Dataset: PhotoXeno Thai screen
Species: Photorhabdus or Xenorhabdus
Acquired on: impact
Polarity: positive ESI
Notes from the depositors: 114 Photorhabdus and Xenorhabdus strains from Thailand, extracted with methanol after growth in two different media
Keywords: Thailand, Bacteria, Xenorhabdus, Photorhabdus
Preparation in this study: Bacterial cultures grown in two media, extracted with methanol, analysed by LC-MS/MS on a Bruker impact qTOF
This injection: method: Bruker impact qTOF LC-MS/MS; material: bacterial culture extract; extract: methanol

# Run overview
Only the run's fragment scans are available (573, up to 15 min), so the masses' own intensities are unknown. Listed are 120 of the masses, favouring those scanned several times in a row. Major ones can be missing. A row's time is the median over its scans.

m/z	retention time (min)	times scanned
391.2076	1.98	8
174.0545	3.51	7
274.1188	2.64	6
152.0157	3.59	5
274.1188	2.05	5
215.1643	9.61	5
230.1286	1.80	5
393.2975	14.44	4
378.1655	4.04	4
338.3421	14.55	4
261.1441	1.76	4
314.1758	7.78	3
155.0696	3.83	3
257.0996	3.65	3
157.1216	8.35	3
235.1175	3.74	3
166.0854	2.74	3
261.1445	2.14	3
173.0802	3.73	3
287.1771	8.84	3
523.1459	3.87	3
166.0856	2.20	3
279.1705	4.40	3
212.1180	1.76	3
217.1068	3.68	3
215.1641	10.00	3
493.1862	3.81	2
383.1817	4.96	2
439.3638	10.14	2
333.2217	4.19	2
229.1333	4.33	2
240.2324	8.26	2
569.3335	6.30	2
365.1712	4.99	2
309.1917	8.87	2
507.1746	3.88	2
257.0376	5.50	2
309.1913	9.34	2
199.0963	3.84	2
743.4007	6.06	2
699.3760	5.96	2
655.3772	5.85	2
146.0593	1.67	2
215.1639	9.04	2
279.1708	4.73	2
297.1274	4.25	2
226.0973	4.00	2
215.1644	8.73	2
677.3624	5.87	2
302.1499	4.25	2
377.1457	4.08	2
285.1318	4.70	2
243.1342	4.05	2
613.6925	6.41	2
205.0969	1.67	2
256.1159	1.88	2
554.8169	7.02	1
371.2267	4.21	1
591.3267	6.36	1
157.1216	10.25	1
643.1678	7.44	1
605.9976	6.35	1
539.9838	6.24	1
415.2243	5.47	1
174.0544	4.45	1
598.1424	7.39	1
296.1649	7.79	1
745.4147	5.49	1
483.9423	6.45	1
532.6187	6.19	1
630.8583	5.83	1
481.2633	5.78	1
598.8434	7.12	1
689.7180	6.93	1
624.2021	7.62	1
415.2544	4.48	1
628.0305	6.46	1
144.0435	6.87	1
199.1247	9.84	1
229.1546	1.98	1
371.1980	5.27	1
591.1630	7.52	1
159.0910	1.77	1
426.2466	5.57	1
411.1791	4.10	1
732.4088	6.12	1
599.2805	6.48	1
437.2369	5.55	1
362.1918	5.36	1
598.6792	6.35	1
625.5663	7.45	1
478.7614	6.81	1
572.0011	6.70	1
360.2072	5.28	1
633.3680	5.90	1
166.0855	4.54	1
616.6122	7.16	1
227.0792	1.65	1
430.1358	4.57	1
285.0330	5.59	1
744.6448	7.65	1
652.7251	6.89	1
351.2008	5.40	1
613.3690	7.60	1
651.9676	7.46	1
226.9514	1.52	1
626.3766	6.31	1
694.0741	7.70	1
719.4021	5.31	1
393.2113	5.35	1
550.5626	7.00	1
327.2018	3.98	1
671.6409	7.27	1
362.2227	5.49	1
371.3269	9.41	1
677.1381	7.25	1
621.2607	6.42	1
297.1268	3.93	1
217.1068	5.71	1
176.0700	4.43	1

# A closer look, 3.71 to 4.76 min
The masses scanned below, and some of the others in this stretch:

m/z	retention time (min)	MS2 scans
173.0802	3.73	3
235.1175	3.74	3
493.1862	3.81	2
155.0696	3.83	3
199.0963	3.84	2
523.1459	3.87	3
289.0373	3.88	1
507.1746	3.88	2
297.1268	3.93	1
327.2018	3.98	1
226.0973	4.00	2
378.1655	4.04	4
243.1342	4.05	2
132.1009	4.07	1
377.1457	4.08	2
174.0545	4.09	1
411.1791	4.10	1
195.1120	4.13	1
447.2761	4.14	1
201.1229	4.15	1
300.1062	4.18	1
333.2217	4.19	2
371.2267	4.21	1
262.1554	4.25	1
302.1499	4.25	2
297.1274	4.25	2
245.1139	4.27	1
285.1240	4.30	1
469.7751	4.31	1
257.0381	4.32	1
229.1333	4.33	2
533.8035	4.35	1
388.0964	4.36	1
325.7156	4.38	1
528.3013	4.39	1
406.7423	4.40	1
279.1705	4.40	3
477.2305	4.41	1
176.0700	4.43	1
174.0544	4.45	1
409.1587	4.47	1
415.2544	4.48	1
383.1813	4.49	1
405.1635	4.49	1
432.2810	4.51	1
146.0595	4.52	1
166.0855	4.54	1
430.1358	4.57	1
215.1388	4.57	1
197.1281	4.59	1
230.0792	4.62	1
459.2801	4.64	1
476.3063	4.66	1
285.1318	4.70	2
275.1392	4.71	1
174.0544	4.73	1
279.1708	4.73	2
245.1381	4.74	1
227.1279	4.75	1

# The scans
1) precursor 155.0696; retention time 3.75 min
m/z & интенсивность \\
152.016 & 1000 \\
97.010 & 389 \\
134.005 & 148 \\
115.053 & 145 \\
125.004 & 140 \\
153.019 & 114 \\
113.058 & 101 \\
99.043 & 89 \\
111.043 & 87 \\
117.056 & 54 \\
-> Ion formula probably C8H11O3+. This scan alone may not settle the call. Much of the strong signal is not assigned to this ion.

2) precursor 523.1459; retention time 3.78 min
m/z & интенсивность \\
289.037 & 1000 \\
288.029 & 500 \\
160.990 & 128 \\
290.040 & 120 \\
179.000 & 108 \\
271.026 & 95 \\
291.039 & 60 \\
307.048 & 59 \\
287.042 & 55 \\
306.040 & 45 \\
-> Candidate ion formulas, none certain: C22H27N4O9S+, score 0.15. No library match.

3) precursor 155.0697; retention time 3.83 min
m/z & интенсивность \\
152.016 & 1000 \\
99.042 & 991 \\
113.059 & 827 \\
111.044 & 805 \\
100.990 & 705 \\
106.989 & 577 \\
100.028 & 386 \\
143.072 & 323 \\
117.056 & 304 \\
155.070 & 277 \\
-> Ion formula probably C8H11O3+. Much of the strong signal is not assigned to this ion.

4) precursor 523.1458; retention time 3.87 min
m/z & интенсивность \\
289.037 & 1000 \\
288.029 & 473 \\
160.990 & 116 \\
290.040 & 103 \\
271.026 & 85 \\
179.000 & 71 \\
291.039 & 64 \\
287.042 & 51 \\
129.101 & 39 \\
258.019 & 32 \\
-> Candidate ion formulas, none certain: C22H27N4O9S+, score 0.10. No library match.

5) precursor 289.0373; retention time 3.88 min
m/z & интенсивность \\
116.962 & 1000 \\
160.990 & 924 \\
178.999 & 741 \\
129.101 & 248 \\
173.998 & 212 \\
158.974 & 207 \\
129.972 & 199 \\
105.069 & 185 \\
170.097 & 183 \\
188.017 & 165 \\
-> Formula: undetermined. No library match.

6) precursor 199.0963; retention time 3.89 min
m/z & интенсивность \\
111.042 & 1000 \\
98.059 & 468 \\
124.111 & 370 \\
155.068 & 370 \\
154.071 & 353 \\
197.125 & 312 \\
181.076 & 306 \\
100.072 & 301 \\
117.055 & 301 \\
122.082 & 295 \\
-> Formula: undetermined. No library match.

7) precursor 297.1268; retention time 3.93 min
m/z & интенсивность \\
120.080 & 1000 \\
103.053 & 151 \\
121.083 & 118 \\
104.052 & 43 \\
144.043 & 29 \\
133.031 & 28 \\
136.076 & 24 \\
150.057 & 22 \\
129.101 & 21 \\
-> Putatively H-Phe-Met-OH (C14H20N2O3S, [M+H]+): c1cccc(CC(N)C(=O)NC(CCSC)C(=O)O)c1.
Fragment ions: m/z 103.053 C8H7+ | m/z 104.052 C4H10NS+ | m/z 120.080 C8H10N+ phenylalanine immonium | m/z 133.031 C5H9O2S+ (piece *C(CCSC)C(=O)O) | m/z 136.076 C8H10NO+ | m/z 150.057 C5H12NO2S+ (piece *NC(CCSC)C(=O)O)

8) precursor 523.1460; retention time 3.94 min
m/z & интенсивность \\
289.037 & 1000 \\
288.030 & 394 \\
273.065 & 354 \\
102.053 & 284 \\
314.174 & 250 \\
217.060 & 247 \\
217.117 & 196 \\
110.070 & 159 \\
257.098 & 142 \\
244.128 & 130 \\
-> Small ions: 102.053 C4H8NO2+. Candidate ion formulas, none certain: C22H27N4O9S+, score 0.12. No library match.

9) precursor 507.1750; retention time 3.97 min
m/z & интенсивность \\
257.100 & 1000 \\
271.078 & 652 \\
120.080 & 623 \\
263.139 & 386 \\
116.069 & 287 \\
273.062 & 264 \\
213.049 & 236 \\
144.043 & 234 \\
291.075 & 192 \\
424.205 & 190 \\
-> Small ions: 116.069 C5H10NO2+. Formula: undetermined. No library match.

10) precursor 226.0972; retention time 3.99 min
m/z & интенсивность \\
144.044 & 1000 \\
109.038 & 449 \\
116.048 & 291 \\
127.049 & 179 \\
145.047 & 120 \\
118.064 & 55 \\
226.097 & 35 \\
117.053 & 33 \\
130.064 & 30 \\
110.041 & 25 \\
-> Ion C13H12N3O+, likely [M+H]+ of C13H11N3O; structure open. Confidence 0.97. Likely class: Indoles and derivatives.
Possible structures for C13H11N3O [M+H]+ (probability): 1H-indol-3-yl-(1-methylimidazol-2-yl)methanone, Cn1ccnc1C(=O)c1c[nH]c2ccccc12 (0.10) | not listed (0.90)
Fragment ions: m/z 109.038 C5H5N2O+ | m/z 116.048 C8H6N+ | m/z 118.064 C8H8N+ | m/z 144.044 C9H6NO+ loss of C4H6N2 | m/z 226.097 C13H12N3O+ precursor

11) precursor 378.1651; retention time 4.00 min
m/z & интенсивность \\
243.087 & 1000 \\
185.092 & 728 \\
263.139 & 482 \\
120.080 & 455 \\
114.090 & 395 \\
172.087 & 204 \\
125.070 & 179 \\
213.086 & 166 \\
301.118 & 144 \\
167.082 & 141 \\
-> Candidate ion formulas, none certain: C18H24N3O6+, score 0.09. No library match.

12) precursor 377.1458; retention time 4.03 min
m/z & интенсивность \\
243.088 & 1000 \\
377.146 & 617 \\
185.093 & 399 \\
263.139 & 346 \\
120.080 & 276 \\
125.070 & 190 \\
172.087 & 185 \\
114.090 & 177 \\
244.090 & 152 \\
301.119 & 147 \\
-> [M+H]+ of C17H20N4O6; probably Riboflavin, Cc1cc2nc3c(=O)[nH]c(=O)nc-3n(CC(O)C(O)C(O)CO)c2cc1C or a near isomer. Confidence 0.76.
Possible structures for C17H20N4O6 [M+H]+ (probability): Riboflavin, Cc1cc2nc3c(=O)[nH]c(=O)nc-3n(CC(O)C(O)C(O)CO)c2cc1C (0.34) | Cc1cc2nc(-c3nnco3)c(=O)n(CC(O)C(O)C(O)CO)c2cc1C (0.09) | Cc1cc2nc3[nH]c(=O)n(CC(O)C(O)C(O)CO)c(=O)c3nc2cc1C (0.08) | Cc1cccc2c1nc1c(=O)n(C)c(=O)nc-1n2CC(O)C(O)C(O)CO (0.05) | not listed (0.44)
Fragment ions: m/z 114.090 C6H12NO+ | m/z 120.080 C8H10N+ | m/z 125.070 C6H9N2O+ | m/z 185.093 C8H13N2O3+ | m/z 263.139 C14H19N2O3+ | m/z 301.119 C16H17N2O4+ loss of CH4N2O2 | m/z 377.146 C17H21N4O6+ precursor

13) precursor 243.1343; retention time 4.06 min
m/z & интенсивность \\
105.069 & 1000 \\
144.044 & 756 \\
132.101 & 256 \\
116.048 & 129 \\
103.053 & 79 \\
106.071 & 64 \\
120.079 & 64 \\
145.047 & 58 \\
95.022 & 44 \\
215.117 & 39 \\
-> Ion formula probably C11H19N2O4+. This scan alone may not settle the call. Confidence 0.81.
Possible structures for C11H18N2O4 [M+H]+ (probability): Pyroglutamylleucine, CC(C)CC(NC(=O)C1CCC(=O)N1)C(=O)O (0.08) | CC(C)CC1NC(=O)C(CCC(=O)O)NC1=O (0.04) | not listed (0.88)
Fragment ions: m/z 95.022 C4H3N2O+ | m/z 103.053 C8H7+ | m/z 105.069 C8H9+ | m/z 116.048 C8H6N+ | m/z 120.079 C8H10N+ | m/z 132.101 C6H14NO2+ | m/z 144.044 C9H6NO+

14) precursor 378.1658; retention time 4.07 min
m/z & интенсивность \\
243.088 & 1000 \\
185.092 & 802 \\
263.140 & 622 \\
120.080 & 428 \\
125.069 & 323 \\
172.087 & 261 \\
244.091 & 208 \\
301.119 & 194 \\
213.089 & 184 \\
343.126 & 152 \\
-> Losses from the precursor: H2O + NH3 to 343.126. Candidate ion formulas, none certain: C15H28N3O6S+, score 0.08. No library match.

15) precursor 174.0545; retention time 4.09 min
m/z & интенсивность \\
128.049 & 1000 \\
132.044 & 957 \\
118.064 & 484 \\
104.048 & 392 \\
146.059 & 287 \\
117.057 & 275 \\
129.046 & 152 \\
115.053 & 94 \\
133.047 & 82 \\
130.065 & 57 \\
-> Ion formula C10H8NO2+; adduct and structure open. Confidence 1.00.
Fragment ions: m/z 104.048 C7H6N+ loss of C3H2O2 | m/z 115.053 C9H7+ loss of CHNO2 | m/z 118.064 C8H8N+ loss of C2O2 | m/z 128.049 C9H6N+ loss of CH2O2 | m/z 130.065 C9H8N+ loss of CO2 | m/z 132.044 C8H6NO+ loss of C2H2O | m/z 146.059 C9H8NO+ loss of CO

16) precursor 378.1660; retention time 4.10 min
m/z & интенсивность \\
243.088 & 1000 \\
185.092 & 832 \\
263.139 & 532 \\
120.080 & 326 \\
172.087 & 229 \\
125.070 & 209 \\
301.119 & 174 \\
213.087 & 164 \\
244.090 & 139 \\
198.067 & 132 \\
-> Candidate ion formulas, none certain: C15H28N3O6S+, score 0.09. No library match.

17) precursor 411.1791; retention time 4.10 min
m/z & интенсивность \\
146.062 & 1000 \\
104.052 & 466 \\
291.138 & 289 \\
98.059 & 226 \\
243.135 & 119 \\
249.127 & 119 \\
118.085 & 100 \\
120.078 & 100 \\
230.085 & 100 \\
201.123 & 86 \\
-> Ion C16H31N2O8S+, likely [M+H]+ of C16H30N2O8S; structure open. Confidence 0.70.
Fragment ions: m/z 98.059 C5H8NO+ | m/z 104.052 C4H10NS+ | m/z 118.085 C5H12NO2+ | m/z 120.078 C8H10N+ | m/z 146.062 C6H12NOS+ | m/z 201.123 C9H17N2O3+ | m/z 243.135 C11H19N2O4+ | m/z 249.127 C10H21N2O3S+ | m/z 291.138 C12H23N2O4S+

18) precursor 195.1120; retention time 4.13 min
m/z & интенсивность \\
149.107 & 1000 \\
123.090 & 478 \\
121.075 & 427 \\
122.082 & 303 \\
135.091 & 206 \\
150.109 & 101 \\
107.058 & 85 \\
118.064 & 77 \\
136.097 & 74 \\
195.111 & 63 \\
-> Ion C10H15N2O2+, likely [M+H]+ of C10H14N2O2; structure open. Confidence 0.94. Likely class: Diazines.
Possible structures for C10H14N2O2 [M+H]+ (probability): 4-(5,6-dimethylpyrazin-2-yl)butanoic acid, Cc1ncc(CCCC(=O)O)nc1C (0.10) | Cc1cnc(C)c(CCCC(=O)O)n1 (in silico) (0.07) | Cc1cnc(CCCC(=O)O)c(C)n1 (in silico) (0.04) | not listed (0.79)
Fragment ions: m/z 107.058 C6H7N2+ loss of C4H8O2 | m/z 118.064 C8H8N+ loss of C2H7NO2 | m/z 121.075 C7H9N2+ loss of C3H6O2 | m/z 123.090 C7H11N2+ loss of C3H4O2 | m/z 135.091 C8H11N2+ loss of C2H4O2 | m/z 149.107 C9H13N2+ loss of CH2O2 | m/z 195.111 C10H15N2O2+ precursor

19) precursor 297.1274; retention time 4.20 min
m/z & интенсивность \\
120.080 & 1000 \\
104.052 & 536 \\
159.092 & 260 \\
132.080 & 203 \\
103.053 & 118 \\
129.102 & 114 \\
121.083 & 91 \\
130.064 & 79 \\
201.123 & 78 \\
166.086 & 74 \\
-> Tentatively H-Met-Phe-OH, CSCCC(N)C(=O)NC(Cc1ccccc1)C(=O)O or a related isomer (C14H20N2O3S, [M+H]+). Confidence 0.53.
Fragment ions: m/z 103.053 C8H7+ | m/z 104.052 C4H10NS+ | m/z 120.080 C8H10N+ | m/z 129.102 C6H13N2O+ | m/z 130.064 C9H8N+ | m/z 132.080 C9H10N+ | m/z 159.092 C10H11N2+ | m/z 201.123 C9H17N2O3+ loss of C5H4S

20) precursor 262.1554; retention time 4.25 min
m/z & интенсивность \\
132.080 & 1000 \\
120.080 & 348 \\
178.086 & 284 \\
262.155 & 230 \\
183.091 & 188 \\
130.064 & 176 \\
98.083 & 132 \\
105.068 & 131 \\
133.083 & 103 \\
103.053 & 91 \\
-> Candidate ion formulas, none certain: C19H20N+, score 0.41; C14H20N3O2+, score 0.20. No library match.

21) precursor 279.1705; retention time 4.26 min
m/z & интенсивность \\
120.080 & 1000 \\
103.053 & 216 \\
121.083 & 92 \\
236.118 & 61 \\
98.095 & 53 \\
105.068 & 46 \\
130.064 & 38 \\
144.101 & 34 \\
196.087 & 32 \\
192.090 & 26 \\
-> Tentatively 2-[[(2S)-2-amino-3-phenylpropanoyl]amino]hexanoic acid, CCCCC(NC(=O)C(N)Cc1ccccc1)C(=O)O or a related isomer (C15H22N2O3, [M+H]+). Confidence 0.52.
Fragment ions: m/z 98.095 C6H12N+ | m/z 103.053 C8H7+ | m/z 105.068 C8H9+ | m/z 120.080 C8H10N+

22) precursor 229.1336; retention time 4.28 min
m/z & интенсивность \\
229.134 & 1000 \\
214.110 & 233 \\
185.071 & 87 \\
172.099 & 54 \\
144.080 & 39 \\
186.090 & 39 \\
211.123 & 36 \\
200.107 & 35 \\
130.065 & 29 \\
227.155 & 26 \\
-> Ion formula probably C14H17N2O+. Confidence 0.70.
Fragment ions: m/z 130.065 C9H8N+ loss of C5H9NO | m/z 185.071 C11H9N2O+ loss of C3H8 | m/z 186.090 C12H12NO+ loss of C2H5N | m/z 200.107 C13H14NO+ loss of CH3N | m/z 211.123 C14H15N2+ loss of H2O | m/z 229.134 C14H17N2O+ precursor

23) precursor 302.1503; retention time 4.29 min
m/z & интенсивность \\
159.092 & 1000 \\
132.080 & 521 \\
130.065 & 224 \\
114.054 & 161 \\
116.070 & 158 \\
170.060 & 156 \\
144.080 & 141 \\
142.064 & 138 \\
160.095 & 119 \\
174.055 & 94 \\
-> Candidate ion formulas, none certain: C13H24N3O3S+, score 0.52; C16H20N3O3+, score 0.21. The first would be C13H23N3O3S as [M+H]+. Under C13H24N3O3S+: fragment formulas: 170.060 C3H12N3O3S+, 159.092 C10H11N2+, 142.064 C10H8N+, 132.080 C9H10N+, 130.065 C9H8N+, 116.070 C5H10NO2+, 114.054 C5H8NO2+. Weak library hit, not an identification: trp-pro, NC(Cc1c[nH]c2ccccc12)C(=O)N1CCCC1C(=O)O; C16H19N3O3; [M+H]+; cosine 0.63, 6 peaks.

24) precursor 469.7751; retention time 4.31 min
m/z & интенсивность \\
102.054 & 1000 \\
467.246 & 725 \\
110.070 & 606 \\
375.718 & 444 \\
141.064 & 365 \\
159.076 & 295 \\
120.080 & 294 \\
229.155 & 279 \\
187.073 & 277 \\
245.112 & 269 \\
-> Small ions: 102.054 C4H8NO2+. Formula: undetermined. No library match.

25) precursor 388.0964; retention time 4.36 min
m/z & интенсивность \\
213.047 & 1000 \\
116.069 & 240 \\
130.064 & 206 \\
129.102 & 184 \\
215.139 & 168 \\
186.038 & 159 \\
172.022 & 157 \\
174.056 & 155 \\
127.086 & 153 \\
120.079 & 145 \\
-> Small ions: 116.069 C5H10NO2+. Candidate ion formulas, none certain: C15H22N3O5S2+, score 0.11. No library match.

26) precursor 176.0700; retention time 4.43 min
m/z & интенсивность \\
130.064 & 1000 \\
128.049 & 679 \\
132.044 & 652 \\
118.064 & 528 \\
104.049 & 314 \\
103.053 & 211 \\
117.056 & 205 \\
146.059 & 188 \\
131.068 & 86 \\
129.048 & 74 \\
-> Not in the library, but it fragments like (2-oxo-2,3-dihydro-1H-indol-3-yl)acetic acid (O=C(O)CC1C(=O)Nc2ccccc21) offset by -15.9949 = -O. Ion C10H10NO2+, neutral C10H9NO2. Likely change: one oxygen fewer (a deoxy form). Treat the relationship as a lead only.
Fragment ions: m/z 103.053 C8H7+ loss of C2H3NO2 | m/z 104.049 C7H6N+ loss of C3H4O2 | m/z 118.064 C8H8N+ loss of C2H2O2 | m/z 128.049 C9H6N+ loss of CH4O2 | m/z 130.064 C9H8N+ loss of CH2O2 | m/z 132.044 C8H6NO+ loss of C2H4O | m/z 146.059 C9H8NO+ loss of CH2O

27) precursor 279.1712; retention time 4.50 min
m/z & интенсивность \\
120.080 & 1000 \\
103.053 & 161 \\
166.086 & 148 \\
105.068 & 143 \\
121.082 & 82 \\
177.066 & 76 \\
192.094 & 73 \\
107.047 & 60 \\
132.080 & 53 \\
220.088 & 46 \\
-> Ion C15H23N2O3+, likely [M+H]+ of C15H22N2O3; structure open. Confidence 0.86.
Fragment ions: m/z 103.053 C8H7+ | m/z 105.068 C8H9+ | m/z 107.047 C7H7O+ | m/z 120.080 C8H10N+ | m/z 132.080 C9H10N+ | m/z 177.066 C9H9N2O2+

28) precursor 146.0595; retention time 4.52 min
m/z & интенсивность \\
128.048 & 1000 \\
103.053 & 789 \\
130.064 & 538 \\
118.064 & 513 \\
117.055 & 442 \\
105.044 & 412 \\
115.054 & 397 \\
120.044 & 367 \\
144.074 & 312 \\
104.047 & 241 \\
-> Ion formula C9H8NO+; adduct and structure open.

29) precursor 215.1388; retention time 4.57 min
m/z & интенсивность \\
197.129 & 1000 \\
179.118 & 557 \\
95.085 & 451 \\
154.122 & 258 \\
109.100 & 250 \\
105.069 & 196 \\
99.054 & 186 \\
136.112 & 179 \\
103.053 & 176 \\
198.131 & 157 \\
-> C10H18N2O3, [M+H]+: Dethiobiotin or an isomer (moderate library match). CC1NC(=O)NC1CCCCCC(=O)O.
Fragment ions: m/z 95.085 C7H11+ | m/z 99.054 C4H7N2O+ | m/z 109.100 C8H13+ | m/z 136.112 C9H14N+ loss of CH5NO3 | m/z 154.122 C9H16NO+ loss of CH3NO2 | m/z 179.118 C10H15N2O+ loss of 2 H2O | m/z 197.129 C10H17N2O2+ loss of H2O

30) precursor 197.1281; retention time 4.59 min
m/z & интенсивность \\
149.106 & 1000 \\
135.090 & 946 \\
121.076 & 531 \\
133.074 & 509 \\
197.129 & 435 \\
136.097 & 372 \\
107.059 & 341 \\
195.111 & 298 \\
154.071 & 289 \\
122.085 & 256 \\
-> Ion formula probably C10H17N2O2+. Confidence 0.56.
Possible structures for C10H16N2O2 [M+H]+ (probability): Nc1ccc(N(CCO)CCO)cc1 (0.10) | not listed (0.90)
Fragment ions: m/z 107.059 C6H7N2+ loss of C4H10O2 | m/z 121.076 C7H9N2+ loss of C3H8O2 | m/z 133.074 C8H9N2+ | m/z 135.090 C8H11N2+ loss of C2H6O2 | m/z 149.106 C9H13N2+ loss of CH4O2 | m/z 197.129 C10H17N2O2+ precursor

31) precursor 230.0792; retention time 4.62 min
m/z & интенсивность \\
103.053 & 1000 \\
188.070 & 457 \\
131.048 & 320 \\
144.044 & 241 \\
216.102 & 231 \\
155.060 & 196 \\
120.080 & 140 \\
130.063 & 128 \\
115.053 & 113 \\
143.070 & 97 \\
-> Ion formula probably C13H12NO3+. Confidence 0.54.
Fragment ions: m/z 103.053 C8H7+ | m/z 115.053 C9H7+ | m/z 130.063 C9H8N+ | m/z 131.048 C9H7O+ loss of C4H5NO2 | m/z 144.044 C9H6NO+ loss of C4H6O2 | m/z 188.070 C11H10NO2+ loss of C2H2O

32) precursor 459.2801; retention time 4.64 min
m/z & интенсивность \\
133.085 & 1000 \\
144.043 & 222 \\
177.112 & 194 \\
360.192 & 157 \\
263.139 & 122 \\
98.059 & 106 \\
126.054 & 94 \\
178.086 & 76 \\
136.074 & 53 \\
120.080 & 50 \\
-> Ion formula probably C20H43O11+. This ion alone may not settle the call. Confidence 0.81.

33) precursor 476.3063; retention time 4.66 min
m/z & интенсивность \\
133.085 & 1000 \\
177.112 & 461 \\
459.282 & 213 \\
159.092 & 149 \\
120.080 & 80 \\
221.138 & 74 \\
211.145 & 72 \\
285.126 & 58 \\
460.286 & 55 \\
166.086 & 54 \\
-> Likely decaethylene glycol, OCCOCCOCCOCCOCCOCCOCCOCCOCCOCCO (C20H42O11, [M+NH4]+). Confidence 0.81.
Possible structures for C20H42O11 [M+NH4]+ (probability): decaethylene glycol, OCCOCCOCCOCCOCCOCCOCCOCCOCCOCCO (0.81) | not listed (0.19)
Fragment ions: m/z 211.145 C16H19+ | m/z 459.282 C20H43O11+ loss of NH3

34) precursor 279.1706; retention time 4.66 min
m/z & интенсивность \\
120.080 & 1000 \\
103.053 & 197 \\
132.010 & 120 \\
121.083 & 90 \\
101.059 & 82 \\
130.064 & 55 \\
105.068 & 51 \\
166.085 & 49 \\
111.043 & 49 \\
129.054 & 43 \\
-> Ion formula probably C15H23N2O3+. This scan alone may not settle the call. Confidence 0.72.
Fragment ions: m/z 101.059 C5H9O2+ | m/z 103.053 C8H7+ | m/z 105.068 C8H9+ | m/z 111.043 C6H7O2+ | m/z 120.080 C8H10N+ | m/z 129.054 C6H9O3+ | m/z 130.064 C9H8N+

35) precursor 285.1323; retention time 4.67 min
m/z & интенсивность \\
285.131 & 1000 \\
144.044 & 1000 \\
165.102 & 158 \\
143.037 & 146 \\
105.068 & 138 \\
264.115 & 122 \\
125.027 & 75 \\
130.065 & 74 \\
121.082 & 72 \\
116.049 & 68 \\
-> Ion formula probably C12H22NaO6+. This ion alone may not settle the call. Much of the strong signal is not assigned to this ion.

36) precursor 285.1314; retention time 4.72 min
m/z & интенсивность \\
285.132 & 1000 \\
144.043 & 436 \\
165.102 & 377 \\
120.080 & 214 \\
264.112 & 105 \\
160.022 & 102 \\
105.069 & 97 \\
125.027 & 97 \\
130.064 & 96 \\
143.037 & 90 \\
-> Losses from the precursor: C6H12O6 to 105.069. Candidate ion formulas, none certain: C15H17N4O2+, score 0.09. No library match.

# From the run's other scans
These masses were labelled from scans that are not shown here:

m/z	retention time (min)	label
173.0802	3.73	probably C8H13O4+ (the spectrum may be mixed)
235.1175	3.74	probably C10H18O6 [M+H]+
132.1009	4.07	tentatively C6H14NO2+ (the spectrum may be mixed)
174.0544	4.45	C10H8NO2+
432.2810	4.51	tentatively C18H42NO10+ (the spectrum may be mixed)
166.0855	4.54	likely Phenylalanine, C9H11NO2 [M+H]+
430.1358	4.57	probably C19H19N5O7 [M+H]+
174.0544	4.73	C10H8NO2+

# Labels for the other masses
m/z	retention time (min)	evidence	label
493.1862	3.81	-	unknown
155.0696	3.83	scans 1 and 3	tentatively C8H11O3+ (the spectrum may be mixed)
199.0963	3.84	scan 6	unknown
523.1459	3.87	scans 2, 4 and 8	unknown
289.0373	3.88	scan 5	unknown
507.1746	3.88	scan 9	unknown
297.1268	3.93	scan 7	putatively H-Phe-Met-OH, C14H20N2O3S [M+H]+
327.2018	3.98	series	likely a PEG-type polymer or detergent, in a series with steps of C2H4O
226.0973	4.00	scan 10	probably C13H11N3O [M+H]+
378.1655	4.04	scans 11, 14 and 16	unknown
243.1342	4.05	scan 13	tentatively C11H19N2O4+
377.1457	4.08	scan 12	likely Riboflavin or an isomer, C17H20N4O6 [M+H]+
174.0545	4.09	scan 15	C10H8NO2+
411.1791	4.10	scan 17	probably C16H30N2O8S [M+H]+
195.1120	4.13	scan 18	probably C10H14N2O2 [M+H]+
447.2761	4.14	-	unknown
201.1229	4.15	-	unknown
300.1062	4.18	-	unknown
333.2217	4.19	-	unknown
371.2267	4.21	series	likely a PEG-type polymer or detergent, in a series with steps of C2H4O
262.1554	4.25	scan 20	unknown
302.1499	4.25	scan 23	unknown
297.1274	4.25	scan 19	tentatively H-Met-Phe-OH or an isomer, C14H20N2O3S [M+H]+
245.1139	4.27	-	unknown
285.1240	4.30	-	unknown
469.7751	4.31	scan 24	unknown
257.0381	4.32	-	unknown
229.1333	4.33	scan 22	tentatively C14H17N2O+
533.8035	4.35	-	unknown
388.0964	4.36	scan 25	unknown
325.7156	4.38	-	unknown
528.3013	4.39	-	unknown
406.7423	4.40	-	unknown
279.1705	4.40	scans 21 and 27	tentatively 2-[[(2S)-2-amino-3-phenylpropanoyl]amino]hexanoic acid or an isomer, C15H22N2O3 [M+H]+
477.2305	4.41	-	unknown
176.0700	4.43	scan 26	C10H10NO2+
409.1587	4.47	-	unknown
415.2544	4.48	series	likely a PEG-type polymer or detergent, in a series with steps of C2H4O
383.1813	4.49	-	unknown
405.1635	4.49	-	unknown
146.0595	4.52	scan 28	probably C9H8NO+
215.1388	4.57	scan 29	tentatively Dethiobiotin or an isomer, C10H18N2O3 [M+H]+
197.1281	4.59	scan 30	tentatively C10H17N2O2+
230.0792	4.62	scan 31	tentatively C13H12NO3+
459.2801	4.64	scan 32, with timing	probably [M+H]+ of the molecule that gives 476.3063 (likely decaethylene glycol), usually a lab contaminant
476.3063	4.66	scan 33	likely decaethylene glycol, C20H42O11 [M+NH4]+, usually a lab contaminant
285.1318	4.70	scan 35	tentatively C12H22NaO6+ (the spectrum may be mixed)
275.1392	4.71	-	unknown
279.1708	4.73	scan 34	tentatively C15H23N2O3+
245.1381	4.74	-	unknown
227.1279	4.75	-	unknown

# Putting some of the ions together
- At 4.66 min, 2 masses probably come from one molecule, likely decaethylene glycol (C20H42O11), usually a lab contaminant: 476.3063 [M+NH4]+ and 459.2801 [M+H]+.